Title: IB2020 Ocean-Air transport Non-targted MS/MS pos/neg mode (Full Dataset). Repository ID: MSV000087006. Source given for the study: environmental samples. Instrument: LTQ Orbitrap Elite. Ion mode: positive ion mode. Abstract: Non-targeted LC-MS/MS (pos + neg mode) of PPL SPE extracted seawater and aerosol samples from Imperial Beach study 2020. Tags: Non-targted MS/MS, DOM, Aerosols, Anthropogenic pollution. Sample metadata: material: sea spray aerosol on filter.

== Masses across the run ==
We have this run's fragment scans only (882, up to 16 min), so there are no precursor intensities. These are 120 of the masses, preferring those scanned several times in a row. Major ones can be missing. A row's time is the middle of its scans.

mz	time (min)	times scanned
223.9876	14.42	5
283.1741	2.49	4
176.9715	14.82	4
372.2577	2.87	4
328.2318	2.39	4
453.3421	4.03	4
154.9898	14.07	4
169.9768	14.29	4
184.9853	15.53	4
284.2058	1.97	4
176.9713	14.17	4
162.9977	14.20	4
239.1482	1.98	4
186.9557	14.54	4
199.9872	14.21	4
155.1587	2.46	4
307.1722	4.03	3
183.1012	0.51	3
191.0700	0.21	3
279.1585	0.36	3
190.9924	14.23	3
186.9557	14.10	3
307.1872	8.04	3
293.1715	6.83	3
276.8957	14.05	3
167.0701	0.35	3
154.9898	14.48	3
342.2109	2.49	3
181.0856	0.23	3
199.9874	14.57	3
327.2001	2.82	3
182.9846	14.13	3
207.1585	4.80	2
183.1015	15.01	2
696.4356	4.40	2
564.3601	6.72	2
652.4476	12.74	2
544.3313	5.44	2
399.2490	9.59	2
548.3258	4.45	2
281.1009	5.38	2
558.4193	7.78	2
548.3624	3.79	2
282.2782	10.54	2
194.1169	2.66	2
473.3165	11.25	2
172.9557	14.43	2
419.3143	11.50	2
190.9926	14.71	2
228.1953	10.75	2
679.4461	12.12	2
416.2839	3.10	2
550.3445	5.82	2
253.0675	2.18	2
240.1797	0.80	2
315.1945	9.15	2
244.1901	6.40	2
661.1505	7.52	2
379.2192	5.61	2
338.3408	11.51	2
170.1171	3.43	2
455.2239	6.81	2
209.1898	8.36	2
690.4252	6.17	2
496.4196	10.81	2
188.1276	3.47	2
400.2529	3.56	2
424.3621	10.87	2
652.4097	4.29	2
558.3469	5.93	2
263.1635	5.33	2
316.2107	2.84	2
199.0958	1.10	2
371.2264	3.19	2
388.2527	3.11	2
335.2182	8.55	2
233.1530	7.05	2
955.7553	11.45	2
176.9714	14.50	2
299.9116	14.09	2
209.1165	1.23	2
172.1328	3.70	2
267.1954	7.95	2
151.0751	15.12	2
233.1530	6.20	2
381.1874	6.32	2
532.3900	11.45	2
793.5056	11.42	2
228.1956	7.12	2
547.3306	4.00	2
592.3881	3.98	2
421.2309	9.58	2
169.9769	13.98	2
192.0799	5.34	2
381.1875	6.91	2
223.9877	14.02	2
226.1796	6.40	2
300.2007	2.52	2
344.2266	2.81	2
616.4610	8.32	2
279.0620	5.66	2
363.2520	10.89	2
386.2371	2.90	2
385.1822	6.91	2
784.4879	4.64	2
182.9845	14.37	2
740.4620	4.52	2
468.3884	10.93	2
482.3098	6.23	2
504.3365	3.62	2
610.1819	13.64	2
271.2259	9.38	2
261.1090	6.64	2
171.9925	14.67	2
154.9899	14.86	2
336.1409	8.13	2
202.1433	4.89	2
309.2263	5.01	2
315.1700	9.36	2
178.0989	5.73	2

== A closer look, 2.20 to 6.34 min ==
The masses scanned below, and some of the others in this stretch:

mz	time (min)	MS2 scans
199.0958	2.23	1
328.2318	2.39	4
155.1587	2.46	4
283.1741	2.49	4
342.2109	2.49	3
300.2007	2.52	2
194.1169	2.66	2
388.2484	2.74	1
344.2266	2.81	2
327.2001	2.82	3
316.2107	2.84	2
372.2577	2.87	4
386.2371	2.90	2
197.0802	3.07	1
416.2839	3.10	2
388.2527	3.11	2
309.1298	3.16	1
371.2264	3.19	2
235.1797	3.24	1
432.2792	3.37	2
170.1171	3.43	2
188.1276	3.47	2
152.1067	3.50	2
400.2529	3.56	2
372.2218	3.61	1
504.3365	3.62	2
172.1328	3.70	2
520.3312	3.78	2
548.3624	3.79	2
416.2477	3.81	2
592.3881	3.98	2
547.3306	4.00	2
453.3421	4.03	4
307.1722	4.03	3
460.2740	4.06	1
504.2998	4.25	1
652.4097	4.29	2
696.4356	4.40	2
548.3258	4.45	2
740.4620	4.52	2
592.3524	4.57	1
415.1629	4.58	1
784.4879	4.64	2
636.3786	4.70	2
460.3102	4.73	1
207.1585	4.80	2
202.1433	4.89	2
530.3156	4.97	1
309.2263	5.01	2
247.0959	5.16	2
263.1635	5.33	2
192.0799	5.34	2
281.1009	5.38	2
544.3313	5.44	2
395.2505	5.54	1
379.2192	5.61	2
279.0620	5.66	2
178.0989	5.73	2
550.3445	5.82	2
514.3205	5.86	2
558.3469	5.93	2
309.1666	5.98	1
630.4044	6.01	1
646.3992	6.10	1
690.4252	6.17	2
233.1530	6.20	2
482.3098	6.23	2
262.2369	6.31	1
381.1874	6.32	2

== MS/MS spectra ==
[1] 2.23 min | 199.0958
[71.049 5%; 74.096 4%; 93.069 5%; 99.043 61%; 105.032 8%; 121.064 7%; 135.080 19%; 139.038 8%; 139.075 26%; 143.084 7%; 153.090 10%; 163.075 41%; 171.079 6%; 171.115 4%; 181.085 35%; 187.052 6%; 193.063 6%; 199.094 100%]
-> Precursor loses H2O to 181.085, 2 H2O to 163.075, C2H4O2 to 139.075, CH2O2 + H2O to 135.080. Tentative formulas, best first: C10H15O4+ 0.96. The first would be C10H14O4 as [M+H]+. Assuming C10H15O4+: fragments: 181.085 C10H13O3+, 163.075 C10H11O2+, 153.090 C9H13O2+, 139.075 C8H11O2+, 139.038 C7H7O3+, 135.080 C9H11O+, 121.064 C8H9O+, 105.032 C7H5O+, 99.043 C5H7O2+, 93.069 C7H9+, 71.049 C4H7O+. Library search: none.

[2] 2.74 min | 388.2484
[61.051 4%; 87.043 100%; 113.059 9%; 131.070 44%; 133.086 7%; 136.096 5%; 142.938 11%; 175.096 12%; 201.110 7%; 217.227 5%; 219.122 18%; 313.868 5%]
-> Low-mass fragments fit 133.086 C6H13O3+, 131.070 C6H11O3+, 113.059 C6H9O2+, 87.043 C4H7O2+. Tentative formulas, best first: C23H34NO4+ 0.19. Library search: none.

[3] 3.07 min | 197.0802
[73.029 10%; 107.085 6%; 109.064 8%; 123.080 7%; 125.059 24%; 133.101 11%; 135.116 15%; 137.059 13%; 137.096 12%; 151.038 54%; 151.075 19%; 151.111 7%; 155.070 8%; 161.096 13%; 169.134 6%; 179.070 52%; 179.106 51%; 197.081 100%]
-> Likely formula C10H12O4 ([M+H]+, ion C10H13O4+).
Peak assignments: 197.081 precursor | 179.070 C10H11O3+ (H2O lost) | 155.070 C8H11O3+ (C2H2O lost) | 151.075 C9H11O2+ (CH2O2 lost) | 151.038 C8H7O3+ (C2H6O lost) | 137.059 C8H9O2+ (C2H4O2 lost) | 125.059 C7H9O2+ (C3H4O2 lost) | 123.080 C8H11O+ (C2H2O3 lost) | 109.064 C7H9O+ (C3H4O3 lost) | 107.085 C8H11+ (C2H2O4 lost) | 73.029 C3H5O2+

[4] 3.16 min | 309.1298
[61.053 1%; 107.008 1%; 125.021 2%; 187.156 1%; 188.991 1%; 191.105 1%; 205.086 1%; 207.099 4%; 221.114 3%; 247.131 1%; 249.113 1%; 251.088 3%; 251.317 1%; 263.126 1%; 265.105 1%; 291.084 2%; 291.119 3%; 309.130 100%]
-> The ion is C14H22NaO6+.
Peak assignments: 309.130 precursor | 291.119 C14H20NaO5+ (H2O lost) | 251.088 C11H16NaO5+ (C3H6O lost) | 221.114 C11H18NaO3+ (C3H4O3 lost) | 207.099 C10H16NaO3+ | 191.105 C12H15O2+ | 125.021 C4H6NaO3+

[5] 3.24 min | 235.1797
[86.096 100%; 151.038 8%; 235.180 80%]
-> Likely formula C14H22N2O ([M+H]+, ion C14H23N2O+).
Peak assignments: 235.180 precursor | 86.096 C5H12N+

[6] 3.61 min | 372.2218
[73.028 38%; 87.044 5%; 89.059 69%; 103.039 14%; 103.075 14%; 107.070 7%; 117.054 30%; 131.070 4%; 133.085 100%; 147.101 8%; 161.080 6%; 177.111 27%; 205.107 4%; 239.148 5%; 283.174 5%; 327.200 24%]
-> Likely formula C15H30O9 ([M+NH4]+, ion C15H34NO9+). Class: Carboxylic acids and derivatives.
Peak assignments: 327.200 C14H31O8+ (CH3NO lost) | 283.174 C12H27O7+ (C3H7NO2 lost) | 239.148 C10H23O6+ | 177.111 C8H17O4+ | 161.080 C7H13O4+ | 147.101 C7H15O3+ | 133.085 C6H13O3+ | 131.070 C6H11O3+ | 117.054 C5H9O3+ | 107.070 C4H11O3+ | 103.075 C5H11O2+ | 103.039 C4H7O3+ | 89.059 C4H9O2+ | 87.044 C4H7O2+ | 73.028 C3H5O2+
Candidates for C15H30O9 [M+NH4]+, with the chance of each: O=COCCOCCOCCOCCOCCOCCOCCO (in silico): 0.22 | O=C(O)CCOCCOCCOCCOCCOCCOCCO: 0.05 | not listed: 0.73

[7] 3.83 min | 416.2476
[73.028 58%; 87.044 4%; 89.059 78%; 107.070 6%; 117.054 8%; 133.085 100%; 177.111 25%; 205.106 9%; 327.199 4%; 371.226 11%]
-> Likely formula C17H34O10 ([M+NH4]+, ion C17H38NO10+).
Peak assignments: 371.226 C16H35O9+ (CH3NO lost) | 205.106 C9H17O5+ | 177.111 C8H17O4+ | 133.085 C6H13O3+ | 117.054 C5H9O3+ | 107.070 C4H11O3+ | 89.059 C4H9O2+ | 87.044 C4H7O2+ | 73.028 C3H5O2+
Candidates for C17H34O10 [M+NH4]+, with the chance of each: COC(=O)COCCOCCOCCOCCOCCOCCOCCO: 0.21 | O=COCCOCCOCCOCCOCCOCCOCCOCCO (in silico): 0.10 | O=C(O)CCOCCOCCOCCOCCOCCOCCOCCO: 0.05 | not listed: 0.64

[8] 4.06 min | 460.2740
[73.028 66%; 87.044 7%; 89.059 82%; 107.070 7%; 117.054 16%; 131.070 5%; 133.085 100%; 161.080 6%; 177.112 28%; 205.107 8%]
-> Likely formula C19H38O11 ([M+NH4]+, ion C19H42NO11+).
Peak assignments: 205.107 C9H17O5+ | 177.112 C8H17O4+ | 161.080 C7H13O4+ | 133.085 C6H13O3+ | 131.070 C6H11O3+ | 117.054 C5H9O3+ | 107.070 C4H11O3+ | 89.059 C4H9O2+ | 87.044 C4H7O2+ | 73.028 C3H5O2+
Candidates for C19H38O11 [M+NH4]+, with the chance of each: O=COCCOCCOCCOCCOCCOCCOCCOCCOCCO (in silico): 0.21 | not listed: 0.79

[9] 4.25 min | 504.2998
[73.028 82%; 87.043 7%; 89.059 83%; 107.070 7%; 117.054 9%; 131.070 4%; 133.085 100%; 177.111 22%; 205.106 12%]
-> Likely formula C21H42O12 ([M+NH4]+, ion C21H46NO12+). Class: Carboxylic acids and derivatives.
Peak assignments: 205.106 C9H17O5+ | 177.111 C8H17O4+ | 133.085 C6H13O3+ | 131.070 C6H11O3+ | 117.054 C5H9O3+ | 107.070 C4H11O3+ | 89.059 C4H9O2+ | 87.043 C4H7O2+ | 73.028 C3H5O2+

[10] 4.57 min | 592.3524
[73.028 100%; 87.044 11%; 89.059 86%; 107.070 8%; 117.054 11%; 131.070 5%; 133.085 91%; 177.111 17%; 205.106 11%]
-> Likely formula C25H50O14 ([M+NH4]+, ion C25H54NO14+). Class: Carboxylic acids and derivatives.
Peak assignments: 205.106 C9H17O5+ | 177.111 C8H17O4+ | 133.085 C6H13O3+ | 131.070 C6H11O3+ | 117.054 C5H9O3+ | 107.070 C4H11O3+ | 89.059 C4H9O2+ | 87.044 C4H7O2+ | 73.028 C3H5O2+
Candidates for C25H50O14 [M+NH4]+, with the chance of each: O=COCCOCCOCCOCCOCCOCCOCCOCCOCCOCCOCCOCCO (in silico): 0.19 | COC(=O)COCCOCCOCCOCCOCCOCCOCCOCCOCCOCCOCCO: 0.05 | O=C(O)CCOCCOCCOCCOCCOCCOCCOCCOCCOCCOCCOCCO: 0.04 | not listed: 0.72

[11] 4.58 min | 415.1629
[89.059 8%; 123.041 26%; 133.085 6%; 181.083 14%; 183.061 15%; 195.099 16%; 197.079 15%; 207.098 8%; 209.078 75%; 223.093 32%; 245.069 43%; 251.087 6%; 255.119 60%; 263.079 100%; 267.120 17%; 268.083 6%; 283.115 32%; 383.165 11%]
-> Low-mass fragments fit 133.085 C6H13O3+, 89.059 C4H9O2+. No formula scored well. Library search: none.

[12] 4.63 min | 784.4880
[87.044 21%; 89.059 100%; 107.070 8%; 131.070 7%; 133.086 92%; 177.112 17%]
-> [M+NH4]+ of C34H70O18, probably HO-PEG17-OH, OCCOCCOCCOCCOCCOCCOCCOCCOCCOCCOCCOCCOCCOCCOCCOCCOCCO. Class: Organooxygen compounds.
Peak assignments: 177.112 C8H17O4+ | 133.086 C6H13O3+ | 131.070 C6H11O3+ | 107.070 C4H11O3+ | 89.059 C4H9O2+ | 87.044 C4H7O2+
Candidates for C34H70O18 [M+NH4]+, with the chance of each: HO-PEG17-OH, OCCOCCOCCOCCOCCOCCOCCOCCOCCOCCOCCOCCOCCOCCOCCOCCOCCO: 0.87 | not listed: 0.13

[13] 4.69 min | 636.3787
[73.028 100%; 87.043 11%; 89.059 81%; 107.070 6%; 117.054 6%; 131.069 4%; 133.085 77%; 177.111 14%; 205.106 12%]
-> Likely formula C27H54O15 ([M+NH4]+, ion C27H58NO15+).
Peak assignments: 205.106 C9H17O5+ | 177.111 C8H17O4+ | 133.085 C6H13O3+ | 131.069 C6H11O3+ | 117.054 C5H9O3+ | 107.070 C4H11O3+ | 89.059 C4H9O2+ | 87.043 C4H7O2+ | 73.028 C3H5O2+
Candidates for C27H54O15 [M+NH4]+, with the chance of each: O=C(O)CCOCCOCCOCCOCCOCCOCCOCCOCCOCCOCCOCCOCCO: 0.16 | O=COCCOCCOCCOCCOCCOCCOCCOCCOCCOCCOCCOCCOCCO (in silico): 0.11 | COC(=O)COCCOCCOCCOCCOCCOCCOCCOCCOCCOCCOCCOCCO: 0.07 | not listed: 0.66

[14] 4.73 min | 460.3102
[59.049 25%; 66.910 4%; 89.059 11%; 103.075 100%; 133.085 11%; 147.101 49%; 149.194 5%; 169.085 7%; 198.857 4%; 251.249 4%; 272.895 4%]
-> [M+NH4]+ of C20H42O10, probably COCCOCCOCCOCCOCCOCCOCCOCCOCCOC. Class: Organooxygen compounds.
Peak assignments: 169.085 C9H13O3+ | 147.101 C7H15O3+ | 133.085 C6H13O3+ | 103.075 C5H11O2+ | 89.059 C4H9O2+ | 59.049 C3H7O+
Candidates for C20H42O10 [M+NH4]+, with the chance of each: COCCOCCOCCOCCOCCOCCOCCOCCOCCOC: 0.71 | not listed: 0.29

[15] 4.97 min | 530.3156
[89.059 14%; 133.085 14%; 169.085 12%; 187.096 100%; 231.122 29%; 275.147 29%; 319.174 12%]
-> Likely formula C23H44O12 ([M+NH4]+, ion C23H48NO12+).
Peak assignments: 275.147 C13H23O6+ | 231.122 C11H19O5+ | 187.096 C9H15O4+ | 169.085 C9H13O3+ | 133.085 C6H13O3+ | 89.059 C4H9O2+
Candidates for C23H44O12 [M+NH4]+, with the chance of each: O=C(O)CCCCCC(=O)OCCOCCOCCOCCOCCOCCOCCOCCO (in silico): 0.16 | not listed: 0.84

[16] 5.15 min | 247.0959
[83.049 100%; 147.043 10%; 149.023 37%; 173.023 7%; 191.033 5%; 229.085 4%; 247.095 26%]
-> Likely formula C14H14O4 ([M+H]+, ion C14H15O4+).
Peak assignments: 247.095 precursor | 229.085 C14H13O3+ (H2O lost) | 191.033 C10H7O4+ (C4H8 lost) | 149.023 C8H5O3+ (C6H10O lost) | 147.043 C9H7O2+ | 83.049 C5H7O+

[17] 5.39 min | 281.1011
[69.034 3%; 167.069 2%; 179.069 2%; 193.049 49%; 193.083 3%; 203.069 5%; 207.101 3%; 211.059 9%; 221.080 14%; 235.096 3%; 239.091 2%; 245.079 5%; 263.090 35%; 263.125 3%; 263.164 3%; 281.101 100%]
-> Likely formula C14H16O6 ([M+H]+, ion C14H17O6+).
Peak assignments: 281.101 precursor | 263.090 C14H15O5+ (H2O lost) | 245.079 C14H13O4+ (2 H2O lost) | 239.091 C12H15O5+ (C2H2O lost) | 235.096 C13H15O4+ (CH2O2 lost) | 221.080 C12H13O4+ (C2H4O2 lost) | 211.059 C10H11O5+ (C4H6O lost) | 207.101 C12H15O3+ (C2H2O3 lost) | 203.069 C12H11O3+ (C2H6O3 lost) | 193.049 C10H9O4+ (C4H8O2 lost) | 179.069 C10H11O3+ | 167.069 C9H11O3+ | 69.034 C4H5O+

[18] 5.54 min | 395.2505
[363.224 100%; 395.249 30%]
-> The ion is C19H36N2NaO5+.
Peak assignments: 395.249 precursor | 363.224 C18H32N2NaO4+ (CH4O lost)

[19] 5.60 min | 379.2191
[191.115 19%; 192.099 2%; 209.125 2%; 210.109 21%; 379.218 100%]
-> Likely formula C18H32N2O5 ([M+Na]+, ion C18H32N2NaO5+).
Peak assignments: 379.218 precursor | 210.109 C9H17NNaO3+ | 209.125 C9H18N2NaO2+ | 192.099 C9H15NNaO2+ | 191.115 C9H16N2NaO+

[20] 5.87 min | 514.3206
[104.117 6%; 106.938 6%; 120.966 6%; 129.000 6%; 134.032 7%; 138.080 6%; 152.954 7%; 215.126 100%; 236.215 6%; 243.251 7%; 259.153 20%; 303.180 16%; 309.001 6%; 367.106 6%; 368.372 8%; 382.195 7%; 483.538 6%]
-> Likely formula C23H44O11 ([M+NH4]+, ion C23H48NO11+). This scan alone may not settle the call.
Peak assignments: 259.153 C13H23O5+ | 215.126 C11H19O4+
Candidates for C23H44O11 [M+NH4]+, with the chance of each: O=C(O)CCCCCCCC(=O)OCCOCCOCCOCCOCCOCCOCCO (in silico): 0.12 | O=C(CCCCCCCC(=O)OCCOCCOCCOCCO)OCCOCCOCCO (in silico): 0.05 | not listed: 0.83

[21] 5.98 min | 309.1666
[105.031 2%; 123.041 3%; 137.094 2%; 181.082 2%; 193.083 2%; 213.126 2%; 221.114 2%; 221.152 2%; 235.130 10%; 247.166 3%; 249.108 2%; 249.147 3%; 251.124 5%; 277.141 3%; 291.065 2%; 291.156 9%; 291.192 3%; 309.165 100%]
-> Ion formula probably C15H26NaO5+.
Peak assignments: 309.165 precursor | 291.156 C15H24NaO4+ (H2O lost) | 251.124 C12H20NaO4+ (C3H6O lost) | 249.147 C15H21O3+ | 247.166 C14H24NaO2+ (CH2O3 lost) | 235.130 C12H20NaO3+ (C3H6O2 lost) | 221.152 C14H21O2+ | 221.114 C11H18NaO3+ (C4H8O2 lost) | 213.126 C15H17O+ | 193.083 C9H14NaO3+ | 181.082 C8H14NaO3+ | 123.041 C5H8NaO2+ | 105.031 C5H6NaO+

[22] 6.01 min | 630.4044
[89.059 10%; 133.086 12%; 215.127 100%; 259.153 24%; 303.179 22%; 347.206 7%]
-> Likely formula C29H56O13 ([M+NH4]+, ion C29H60NO13+).
Peak assignments: 303.179 C15H27O6+ | 259.153 C13H23O5+ | 215.127 C11H19O4+ | 133.086 C6H13O3+ | 89.059 C4H9O2+

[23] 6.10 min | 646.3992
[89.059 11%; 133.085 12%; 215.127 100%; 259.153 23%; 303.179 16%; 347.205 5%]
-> Likely formula C29H56O14 ([M+NH4]+, ion C29H60NO14+).
Peak assignments: 347.205 C17H31O7+ | 303.179 C15H27O6+ | 259.153 C13H23O5+ | 215.127 C11H19O4+ | 133.085 C6H13O3+ | 89.059 C4H9O2+
Candidates for C29H56O14 [M+NH4]+, with the chance of each: O=C(O)CCCCCCCC(=O)OCCOCCOCCOCCOCCOCCOCCOCCOCCOCCO (in silico): 0.16 | not listed: 0.84

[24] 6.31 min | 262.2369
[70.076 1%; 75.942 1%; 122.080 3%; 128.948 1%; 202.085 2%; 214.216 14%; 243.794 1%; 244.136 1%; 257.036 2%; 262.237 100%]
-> Ion formula probably C14H32NO3+.
Peak assignments: 262.237 precursor | 214.216 C13H28NO+ (CH4O2 lost) | 122.080 C4H12NO3+

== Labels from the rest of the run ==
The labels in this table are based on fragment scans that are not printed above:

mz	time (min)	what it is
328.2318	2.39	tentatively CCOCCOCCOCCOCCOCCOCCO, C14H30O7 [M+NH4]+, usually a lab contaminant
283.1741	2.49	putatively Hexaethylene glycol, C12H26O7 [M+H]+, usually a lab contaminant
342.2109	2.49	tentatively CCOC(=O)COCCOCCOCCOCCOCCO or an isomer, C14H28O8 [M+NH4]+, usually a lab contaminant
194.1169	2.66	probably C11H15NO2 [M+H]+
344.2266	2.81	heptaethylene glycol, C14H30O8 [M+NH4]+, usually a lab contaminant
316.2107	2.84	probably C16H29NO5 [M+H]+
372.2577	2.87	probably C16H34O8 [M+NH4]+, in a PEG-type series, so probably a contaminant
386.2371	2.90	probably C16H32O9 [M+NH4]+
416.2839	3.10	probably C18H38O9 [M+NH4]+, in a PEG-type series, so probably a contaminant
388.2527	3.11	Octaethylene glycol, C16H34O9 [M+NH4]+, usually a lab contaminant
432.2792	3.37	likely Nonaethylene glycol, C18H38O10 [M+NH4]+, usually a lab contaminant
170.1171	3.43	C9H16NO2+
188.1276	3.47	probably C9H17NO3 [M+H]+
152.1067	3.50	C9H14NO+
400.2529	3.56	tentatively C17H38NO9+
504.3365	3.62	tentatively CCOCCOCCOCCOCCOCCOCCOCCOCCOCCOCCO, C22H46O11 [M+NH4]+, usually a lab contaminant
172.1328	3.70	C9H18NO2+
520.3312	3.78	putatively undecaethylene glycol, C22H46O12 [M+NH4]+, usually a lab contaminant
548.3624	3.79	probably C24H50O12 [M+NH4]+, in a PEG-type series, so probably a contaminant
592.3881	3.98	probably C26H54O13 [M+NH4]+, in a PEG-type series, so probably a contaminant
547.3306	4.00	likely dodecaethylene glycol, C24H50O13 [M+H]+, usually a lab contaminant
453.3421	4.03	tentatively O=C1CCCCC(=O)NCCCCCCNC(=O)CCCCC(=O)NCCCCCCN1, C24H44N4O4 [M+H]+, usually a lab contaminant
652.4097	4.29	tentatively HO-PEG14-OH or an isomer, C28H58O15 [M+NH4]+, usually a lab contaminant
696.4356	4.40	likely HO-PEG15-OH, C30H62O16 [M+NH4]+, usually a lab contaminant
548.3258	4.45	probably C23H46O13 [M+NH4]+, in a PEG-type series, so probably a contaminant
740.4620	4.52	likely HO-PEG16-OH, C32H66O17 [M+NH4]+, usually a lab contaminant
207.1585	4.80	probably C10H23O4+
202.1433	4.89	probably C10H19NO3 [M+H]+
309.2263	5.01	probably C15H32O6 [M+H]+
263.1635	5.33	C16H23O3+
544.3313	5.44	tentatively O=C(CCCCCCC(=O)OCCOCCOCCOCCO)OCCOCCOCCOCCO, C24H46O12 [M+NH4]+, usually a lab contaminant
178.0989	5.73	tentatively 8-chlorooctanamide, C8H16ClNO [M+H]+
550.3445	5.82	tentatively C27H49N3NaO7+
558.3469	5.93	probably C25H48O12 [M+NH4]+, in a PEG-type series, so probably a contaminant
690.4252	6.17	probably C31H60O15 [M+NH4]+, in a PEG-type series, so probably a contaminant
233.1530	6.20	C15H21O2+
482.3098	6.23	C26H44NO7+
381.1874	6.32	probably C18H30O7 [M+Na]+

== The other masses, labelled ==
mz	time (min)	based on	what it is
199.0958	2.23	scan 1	unknown
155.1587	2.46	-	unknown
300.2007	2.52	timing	probably [M+NH4]+ of the molecule that gives 283.1741 (putatively Hexaethylene glycol), usually a lab contaminant
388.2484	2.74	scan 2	unknown
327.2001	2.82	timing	probably [M+H]+ of the molecule that gives 344.2266 (heptaethylene glycol), usually a lab contaminant
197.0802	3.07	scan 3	probably C10H12O4 [M+H]+
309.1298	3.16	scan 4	C14H22NaO6+
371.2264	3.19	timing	probably [M+H]+ of the molecule that gives 388.2527 (Octaethylene glycol), usually a lab contaminant
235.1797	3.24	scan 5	probably C14H22N2O [M+H]+
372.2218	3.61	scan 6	probably C15H30O9 [M+NH4]+, in a PEG-type series, so probably a contaminant
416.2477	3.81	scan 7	probably C17H34O10 [M+NH4]+, in a PEG-type series, so probably a contaminant
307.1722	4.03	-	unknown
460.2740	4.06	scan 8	probably C19H38O11 [M+NH4]+, in a PEG-type series, so probably a contaminant
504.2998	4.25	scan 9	probably C21H42O12 [M+NH4]+, in a PEG-type series, so probably a contaminant
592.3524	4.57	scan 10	probably C25H50O14 [M+NH4]+, in a PEG-type series, so probably a contaminant
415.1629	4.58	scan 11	unknown
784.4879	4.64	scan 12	likely HO-PEG17-OH, C34H70O18 [M+NH4]+, usually a lab contaminant
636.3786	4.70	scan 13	probably C27H54O15 [M+NH4]+, in a PEG-type series, so probably a contaminant
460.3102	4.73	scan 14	likely COCCOCCOCCOCCOCCOCCOCCOCCOCCOC, C20H42O10 [M+NH4]+, usually a lab contaminant
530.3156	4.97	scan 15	probably C23H44O12 [M+NH4]+
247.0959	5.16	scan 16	probably C14H14O4 [M+H]+
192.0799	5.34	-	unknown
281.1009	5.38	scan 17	probably C14H16O6 [M+H]+
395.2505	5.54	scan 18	C19H36N2NaO5+
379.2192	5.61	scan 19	probably C18H32N2O5 [M+Na]+
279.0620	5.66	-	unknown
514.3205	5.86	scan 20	probably C23H44O11 [M+NH4]+, in a PEG-type series, so probably a contaminant
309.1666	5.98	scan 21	tentatively C15H26NaO5+
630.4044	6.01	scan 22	probably C29H56O13 [M+NH4]+
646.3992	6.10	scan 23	probably C29H56O14 [M+NH4]+, in a PEG-type series, so probably a contaminant
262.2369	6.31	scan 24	tentatively C14H32NO3+

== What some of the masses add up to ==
- At 2.49 min, 2 masses probably come from one molecule, putatively Hexaethylene glycol (C12H26O7), usually a lab contaminant: 283.1741 [M+H]+ and 300.2007 [M+NH4]+.
- At 2.81 min, 2 masses probably come from one molecule, heptaethylene glycol (C14H30O8), usually a lab contaminant: 344.2266 [M+NH4]+ and 327.2001 [M+H]+.
- At 3.11 min, 2 masses probably come from one molecule, Octaethylene glycol (C16H34O9), usually a lab contaminant: 388.2527 [M+NH4]+ and 371.2264 [M+H]+.